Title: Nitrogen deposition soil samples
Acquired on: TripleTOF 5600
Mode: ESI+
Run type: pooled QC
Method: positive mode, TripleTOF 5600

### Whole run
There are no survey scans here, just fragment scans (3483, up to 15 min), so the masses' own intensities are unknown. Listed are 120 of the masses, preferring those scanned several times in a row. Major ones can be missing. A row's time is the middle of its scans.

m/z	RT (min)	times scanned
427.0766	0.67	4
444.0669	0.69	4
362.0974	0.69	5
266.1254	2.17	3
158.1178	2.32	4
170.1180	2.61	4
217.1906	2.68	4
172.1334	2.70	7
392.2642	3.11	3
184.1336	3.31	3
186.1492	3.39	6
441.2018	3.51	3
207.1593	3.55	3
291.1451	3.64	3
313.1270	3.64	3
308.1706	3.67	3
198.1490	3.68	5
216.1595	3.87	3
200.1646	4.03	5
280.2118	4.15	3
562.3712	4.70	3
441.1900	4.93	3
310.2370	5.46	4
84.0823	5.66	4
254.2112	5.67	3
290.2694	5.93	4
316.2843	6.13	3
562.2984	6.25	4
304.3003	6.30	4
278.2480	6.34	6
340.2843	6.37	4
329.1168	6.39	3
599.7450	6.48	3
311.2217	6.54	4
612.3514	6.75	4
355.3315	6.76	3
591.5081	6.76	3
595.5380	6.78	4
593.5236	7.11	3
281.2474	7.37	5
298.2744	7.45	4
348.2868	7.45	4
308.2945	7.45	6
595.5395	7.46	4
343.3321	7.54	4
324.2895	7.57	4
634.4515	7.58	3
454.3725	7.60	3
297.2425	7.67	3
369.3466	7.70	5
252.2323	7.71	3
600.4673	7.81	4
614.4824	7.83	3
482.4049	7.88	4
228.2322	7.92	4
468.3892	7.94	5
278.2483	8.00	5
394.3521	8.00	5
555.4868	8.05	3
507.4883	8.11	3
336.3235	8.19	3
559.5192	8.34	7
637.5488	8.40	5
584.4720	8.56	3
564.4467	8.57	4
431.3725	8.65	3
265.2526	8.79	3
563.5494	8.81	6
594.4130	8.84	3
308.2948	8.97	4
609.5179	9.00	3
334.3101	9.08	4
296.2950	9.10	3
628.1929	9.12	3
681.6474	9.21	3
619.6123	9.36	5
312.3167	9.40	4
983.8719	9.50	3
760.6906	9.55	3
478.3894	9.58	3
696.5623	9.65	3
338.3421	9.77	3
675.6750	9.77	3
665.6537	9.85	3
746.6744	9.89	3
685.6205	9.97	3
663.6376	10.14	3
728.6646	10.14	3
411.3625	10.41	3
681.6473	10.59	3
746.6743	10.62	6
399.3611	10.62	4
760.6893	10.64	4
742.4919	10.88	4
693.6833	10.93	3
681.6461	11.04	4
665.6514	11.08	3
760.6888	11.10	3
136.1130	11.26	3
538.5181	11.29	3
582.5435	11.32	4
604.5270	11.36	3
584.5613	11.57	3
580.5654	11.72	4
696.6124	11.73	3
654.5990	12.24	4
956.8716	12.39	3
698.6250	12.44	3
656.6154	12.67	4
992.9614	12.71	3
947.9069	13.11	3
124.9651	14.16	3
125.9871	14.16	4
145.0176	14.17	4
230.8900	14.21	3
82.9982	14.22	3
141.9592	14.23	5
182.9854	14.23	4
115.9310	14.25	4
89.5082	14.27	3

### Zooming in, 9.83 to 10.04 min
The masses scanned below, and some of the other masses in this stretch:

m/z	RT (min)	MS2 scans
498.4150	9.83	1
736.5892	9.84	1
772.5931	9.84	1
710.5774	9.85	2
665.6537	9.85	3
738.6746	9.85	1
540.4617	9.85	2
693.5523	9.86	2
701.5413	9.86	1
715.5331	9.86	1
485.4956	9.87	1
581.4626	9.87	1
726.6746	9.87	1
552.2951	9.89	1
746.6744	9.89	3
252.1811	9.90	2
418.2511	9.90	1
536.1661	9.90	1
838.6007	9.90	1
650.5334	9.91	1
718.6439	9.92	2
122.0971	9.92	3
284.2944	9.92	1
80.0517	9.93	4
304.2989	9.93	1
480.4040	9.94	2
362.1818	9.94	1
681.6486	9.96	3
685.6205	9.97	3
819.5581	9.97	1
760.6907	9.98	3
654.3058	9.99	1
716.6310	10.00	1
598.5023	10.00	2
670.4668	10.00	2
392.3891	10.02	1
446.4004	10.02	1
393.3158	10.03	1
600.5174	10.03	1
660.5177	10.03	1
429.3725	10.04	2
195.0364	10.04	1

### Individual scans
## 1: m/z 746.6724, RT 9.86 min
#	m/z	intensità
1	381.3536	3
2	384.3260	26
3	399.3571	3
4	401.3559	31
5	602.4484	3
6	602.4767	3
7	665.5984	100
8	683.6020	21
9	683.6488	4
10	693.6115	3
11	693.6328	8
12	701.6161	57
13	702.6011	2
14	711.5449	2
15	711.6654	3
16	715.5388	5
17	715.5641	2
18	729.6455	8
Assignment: Precursor loses C2H7N to 701.6161. Candidate ion formulas, none certain: C47H88NO5+ 0.18.

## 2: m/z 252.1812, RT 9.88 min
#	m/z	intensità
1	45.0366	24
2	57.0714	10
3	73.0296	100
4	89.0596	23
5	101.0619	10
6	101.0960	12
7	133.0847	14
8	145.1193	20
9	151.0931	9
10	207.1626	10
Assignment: Tentatively 2-[2-(2-butoxyethoxy)ethoxy]ethyl formate, CCCCOCCOCCOCCOC=O (C11H22O5, [M+NH4]+). Likely class: Carboxylic acids and derivatives.
Fragment ions:
57.0714 = C4H9+ loss of C7H17NO5
73.0296 = C3H5O2+
89.0596 = C4H9O2+ loss of C7H17NO3
101.0960 = C6H13O+ loss of C5H13NO4
133.0847 = C6H13O3+ loss of C5H13NO2
Structure candidates for C11H22O5 [M+NH4]+, most likely first:
0.52 2-[2-(2-butoxyethoxy)ethoxy]ethyl formate, CCCCOCCOCCOCCOC=O
0.48 something else

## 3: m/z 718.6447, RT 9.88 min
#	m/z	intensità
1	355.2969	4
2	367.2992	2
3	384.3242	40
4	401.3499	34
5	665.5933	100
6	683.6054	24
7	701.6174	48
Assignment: Likely formula C44H80N2O4 ([M+NH4]+, ion C44H84N3O4+).
Fragment ions:
665.5933 = C44H77N2O2+ loss of 2 H2O + NH3
683.6054 = C44H79N2O3+ loss of H2O + NH3
701.6174 = C44H81N2O4+ loss of NH3

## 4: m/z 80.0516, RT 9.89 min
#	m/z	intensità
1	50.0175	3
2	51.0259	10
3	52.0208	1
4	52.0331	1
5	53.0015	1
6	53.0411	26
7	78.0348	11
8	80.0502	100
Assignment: Ion formula C5H6N+; adduct and structure open.

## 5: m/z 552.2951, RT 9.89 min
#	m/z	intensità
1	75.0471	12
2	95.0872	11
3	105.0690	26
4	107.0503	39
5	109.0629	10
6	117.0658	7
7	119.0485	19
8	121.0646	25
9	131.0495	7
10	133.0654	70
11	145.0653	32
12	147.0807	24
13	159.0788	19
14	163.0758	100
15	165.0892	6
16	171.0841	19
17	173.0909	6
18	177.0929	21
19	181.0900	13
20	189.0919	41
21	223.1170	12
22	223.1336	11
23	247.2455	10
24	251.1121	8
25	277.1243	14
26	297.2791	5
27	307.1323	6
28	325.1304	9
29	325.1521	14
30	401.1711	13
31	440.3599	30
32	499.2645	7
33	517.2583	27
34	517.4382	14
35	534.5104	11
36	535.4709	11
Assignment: Best ion formula, uncertain: C32H42NO7+. This scan alone may not settle the call.
Fragment ions:
95.0872 = C7H11+
105.0690 = C8H9+
107.0503 = C7H7O+
119.0485 = C8H7O+
121.0646 = C8H9O+
131.0495 = C9H7O+
133.0654 = C9H9O+
145.0653 = C10H9O+
147.0807 = C10H11O+
163.0758 = C10H11O2+
177.0929 = C11H13O2+
189.0919 = C12H13O2+
223.1170 = C9H19O6+
223.1336 = C13H19O3+
247.2455 = C18H31+
251.1121 = C10H19O7+
277.1243 = C19H17O2+
307.1323 = C20H19O3+
325.1304 = C16H21O7+
499.2645 = C29H39O7+ loss of C3H3N
517.2583 = C32H37O6+ loss of H2O + NH3

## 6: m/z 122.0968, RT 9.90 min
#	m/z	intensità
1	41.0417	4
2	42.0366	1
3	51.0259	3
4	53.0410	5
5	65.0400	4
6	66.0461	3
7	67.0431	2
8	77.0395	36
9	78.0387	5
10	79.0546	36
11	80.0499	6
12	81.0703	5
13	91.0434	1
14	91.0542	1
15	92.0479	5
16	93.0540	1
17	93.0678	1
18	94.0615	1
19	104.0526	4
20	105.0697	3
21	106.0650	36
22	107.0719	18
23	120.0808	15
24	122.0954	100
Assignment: Ion formula C8H12N+; adduct and structure open. Likely class: Pyridines and derivatives.
Fragment ions:
65.0400 = C5H5+ loss of C3H7N
77.0395 = C6H5+ loss of C2H7N
79.0546 = C6H7+ loss of C2H5N
80.0499 = C5H6N+ loss of C3H6
81.0703 = C6H9+ loss of C2H3N
92.0479 = C6H6N+ loss of C2H6
105.0697 = C8H9+ loss of NH3
106.0650 = C7H8N+ loss of CH4
122.0954 = precursor

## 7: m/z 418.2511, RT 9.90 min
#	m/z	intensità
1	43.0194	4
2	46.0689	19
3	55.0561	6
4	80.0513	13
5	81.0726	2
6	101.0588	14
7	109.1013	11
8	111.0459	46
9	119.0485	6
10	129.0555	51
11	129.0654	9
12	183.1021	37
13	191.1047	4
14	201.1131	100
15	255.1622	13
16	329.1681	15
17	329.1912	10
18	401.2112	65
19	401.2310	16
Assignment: By mass alone: 111.0459 C6H7O2+, 80.0513 C5H6N+, 55.0561 C4H7+. Candidate ion formulas, none certain: C26H32N3O2+ 0.09.

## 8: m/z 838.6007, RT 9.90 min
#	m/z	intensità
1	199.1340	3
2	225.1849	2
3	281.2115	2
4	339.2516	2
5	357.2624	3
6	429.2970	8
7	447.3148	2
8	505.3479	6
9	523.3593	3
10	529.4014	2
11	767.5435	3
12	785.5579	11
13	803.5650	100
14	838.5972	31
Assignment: Likely formula C47H80O11 ([M+NH4]+, ion C47H84NO11+).
Fragment ions:
429.2970 = C27H41O4+
505.3479 = C30H49O6+
785.5579 = C47H77O9+ loss of 2 H2O + NH3
803.5650 = C47H79O10+ loss of H2O + NH3
838.5972 = precursor

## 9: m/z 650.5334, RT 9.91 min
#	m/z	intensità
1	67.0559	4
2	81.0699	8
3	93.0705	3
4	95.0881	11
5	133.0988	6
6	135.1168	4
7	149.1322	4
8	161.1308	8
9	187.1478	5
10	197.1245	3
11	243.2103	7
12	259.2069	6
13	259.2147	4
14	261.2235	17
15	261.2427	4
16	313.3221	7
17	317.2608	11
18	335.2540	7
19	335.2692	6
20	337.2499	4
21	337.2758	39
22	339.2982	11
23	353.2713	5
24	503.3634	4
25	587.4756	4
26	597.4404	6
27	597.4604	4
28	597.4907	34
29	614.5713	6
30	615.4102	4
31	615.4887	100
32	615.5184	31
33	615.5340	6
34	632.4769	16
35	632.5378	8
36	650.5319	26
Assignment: Best ion formula, uncertain: C39H72NO6+.

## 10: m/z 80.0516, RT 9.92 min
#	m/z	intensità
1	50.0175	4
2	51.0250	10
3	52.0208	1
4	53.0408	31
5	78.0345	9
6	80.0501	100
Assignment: Ion formula C5H6N+; adduct and structure open.

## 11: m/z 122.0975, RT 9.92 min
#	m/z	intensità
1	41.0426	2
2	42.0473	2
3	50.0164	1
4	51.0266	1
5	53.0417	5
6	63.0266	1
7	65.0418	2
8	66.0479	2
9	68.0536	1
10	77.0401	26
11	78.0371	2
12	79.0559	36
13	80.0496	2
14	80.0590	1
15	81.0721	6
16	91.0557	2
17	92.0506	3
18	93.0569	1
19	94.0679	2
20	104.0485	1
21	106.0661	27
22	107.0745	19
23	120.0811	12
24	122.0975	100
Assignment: Likely formula C8H11N ([M+H]+, ion C8H12N+). Likely class: Pyridines and derivatives.
Fragment ions:
77.0401 = C6H5+ loss of C2H7N
79.0559 = C6H7+ loss of C2H5N
80.0496 = C5H6N+ loss of C3H6
91.0557 = C7H7+ loss of CH5N
92.0506 = C6H6N+ loss of C2H6
106.0661 = C7H8N+ loss of CH4
122.0975 = precursor
Structure candidates for C8H11N [M+H]+, most likely first:
0.15 2,4,6-Trimethylpyridine, Cc1cc(C)nc(C)c1
0.06 2,3,6-trimethylpyridine, Cc1ccc(C)c(C)n1
0.04 2,3,5-Trimethylpyridine, Cc1cnc(C)c(C)c1
0.75 something else

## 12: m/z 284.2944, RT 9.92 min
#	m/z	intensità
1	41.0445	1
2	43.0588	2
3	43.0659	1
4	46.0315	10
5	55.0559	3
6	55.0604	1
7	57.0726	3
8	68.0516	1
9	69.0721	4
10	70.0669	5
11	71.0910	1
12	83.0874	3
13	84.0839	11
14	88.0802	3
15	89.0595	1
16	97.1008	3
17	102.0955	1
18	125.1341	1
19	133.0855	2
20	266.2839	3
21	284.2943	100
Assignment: Likely formula C18H37NO ([M+H]+, ion C18H38NO+).

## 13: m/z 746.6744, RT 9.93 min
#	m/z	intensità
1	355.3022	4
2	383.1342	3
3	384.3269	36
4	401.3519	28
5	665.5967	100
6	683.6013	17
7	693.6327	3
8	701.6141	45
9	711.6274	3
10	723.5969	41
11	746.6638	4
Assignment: Best ion formula, uncertain: C46H88N3O4+. This ion alone may not settle the call.
Fragment ions:
401.3519 = C26H45N2O+
665.5967 = C44H77N2O2+
701.6141 = C44H81N2O4+ loss of C2H7N

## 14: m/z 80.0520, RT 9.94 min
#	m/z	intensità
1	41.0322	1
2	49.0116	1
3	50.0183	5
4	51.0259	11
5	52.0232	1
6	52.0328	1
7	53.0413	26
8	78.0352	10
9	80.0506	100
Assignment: Ion formula C5H6N+; adduct and structure open.

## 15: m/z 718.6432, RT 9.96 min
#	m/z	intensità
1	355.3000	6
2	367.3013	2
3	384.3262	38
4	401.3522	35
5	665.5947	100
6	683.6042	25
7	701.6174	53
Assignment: Likely formula C44H80N2O4 ([M+NH4]+, ion C44H84N3O4+).
Fragment ions:
401.3522 = C26H45N2O+
665.5947 = C44H77N2O2+ loss of 2 H2O + NH3
683.6042 = C44H79N2O3+ loss of H2O + NH3
701.6174 = C44H81N2O4+ loss of NH3

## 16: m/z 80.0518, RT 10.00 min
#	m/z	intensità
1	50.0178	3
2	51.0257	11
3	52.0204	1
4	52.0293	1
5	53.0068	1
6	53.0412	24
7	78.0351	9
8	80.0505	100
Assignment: Ion formula C5H6N+; adduct and structure open.

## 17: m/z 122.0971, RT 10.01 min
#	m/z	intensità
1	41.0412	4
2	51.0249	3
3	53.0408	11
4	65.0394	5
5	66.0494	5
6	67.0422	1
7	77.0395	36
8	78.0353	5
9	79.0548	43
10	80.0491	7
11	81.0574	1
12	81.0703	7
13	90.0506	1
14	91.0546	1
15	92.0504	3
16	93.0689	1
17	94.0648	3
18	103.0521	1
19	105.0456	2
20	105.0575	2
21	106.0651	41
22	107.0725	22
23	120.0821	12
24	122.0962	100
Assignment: Ion formula C8H12N+; adduct and structure open. Likely class: Pyridines and derivatives.
Fragment ions:
51.0249 = C4H3+ loss of C4H9N
65.0394 = C5H5+ loss of C3H7N
77.0395 = C6H5+ loss of C2H7N
78.0353 = C5H4N+ loss of C3H8
79.0548 = C6H7+ loss of C2H5N
80.0491 = C5H6N+ loss of C3H6
81.0703 = C6H9+ loss of C2H3N
92.0504 = C6H6N+ loss of C2H6
94.0648 = C6H8N+ loss of C2H4
106.0651 = C7H8N+ loss of CH4
122.0962 = precursor

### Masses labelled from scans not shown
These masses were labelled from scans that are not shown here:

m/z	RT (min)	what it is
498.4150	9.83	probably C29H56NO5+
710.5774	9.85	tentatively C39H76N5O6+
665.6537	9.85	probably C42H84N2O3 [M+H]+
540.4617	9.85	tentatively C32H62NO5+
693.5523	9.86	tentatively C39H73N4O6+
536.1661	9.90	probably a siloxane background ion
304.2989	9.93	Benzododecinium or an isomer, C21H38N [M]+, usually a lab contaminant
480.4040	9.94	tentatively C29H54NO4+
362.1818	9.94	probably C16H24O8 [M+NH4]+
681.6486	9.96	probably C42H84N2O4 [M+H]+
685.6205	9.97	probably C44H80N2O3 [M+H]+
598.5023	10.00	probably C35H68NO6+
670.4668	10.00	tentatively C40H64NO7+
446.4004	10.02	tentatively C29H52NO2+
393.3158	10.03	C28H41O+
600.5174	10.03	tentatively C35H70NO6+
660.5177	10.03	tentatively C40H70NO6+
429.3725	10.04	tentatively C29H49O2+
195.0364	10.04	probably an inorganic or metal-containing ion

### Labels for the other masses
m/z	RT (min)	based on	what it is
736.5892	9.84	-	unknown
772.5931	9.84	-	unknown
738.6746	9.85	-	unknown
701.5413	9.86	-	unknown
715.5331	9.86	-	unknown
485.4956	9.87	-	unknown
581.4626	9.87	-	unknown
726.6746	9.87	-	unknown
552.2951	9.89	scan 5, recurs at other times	tentatively C32H42NO7+ (perhaps background, or a peak's tail)
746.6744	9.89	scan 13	tentatively C46H88N3O4+
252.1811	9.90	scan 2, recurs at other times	tentatively 2-[2-(2-butoxyethoxy)ethoxy]ethyl formate, C11H22O5 [M+NH4]+, usually a lab contaminant (perhaps background, or a peak's tail)
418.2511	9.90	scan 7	unknown
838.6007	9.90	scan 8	probably C47H80O11 [M+NH4]+
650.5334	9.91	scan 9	tentatively C39H72NO6+
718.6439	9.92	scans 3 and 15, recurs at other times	probably C44H80N2O4 [M+NH4]+ (perhaps background, or a peak's tail)
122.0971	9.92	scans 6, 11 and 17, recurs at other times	probably C8H11N [M+H]+ (perhaps background, or a peak's tail)
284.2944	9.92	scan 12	probably C18H37NO [M+H]+
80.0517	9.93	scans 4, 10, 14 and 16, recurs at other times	probably C5H6N+ (perhaps background, or a peak's tail)
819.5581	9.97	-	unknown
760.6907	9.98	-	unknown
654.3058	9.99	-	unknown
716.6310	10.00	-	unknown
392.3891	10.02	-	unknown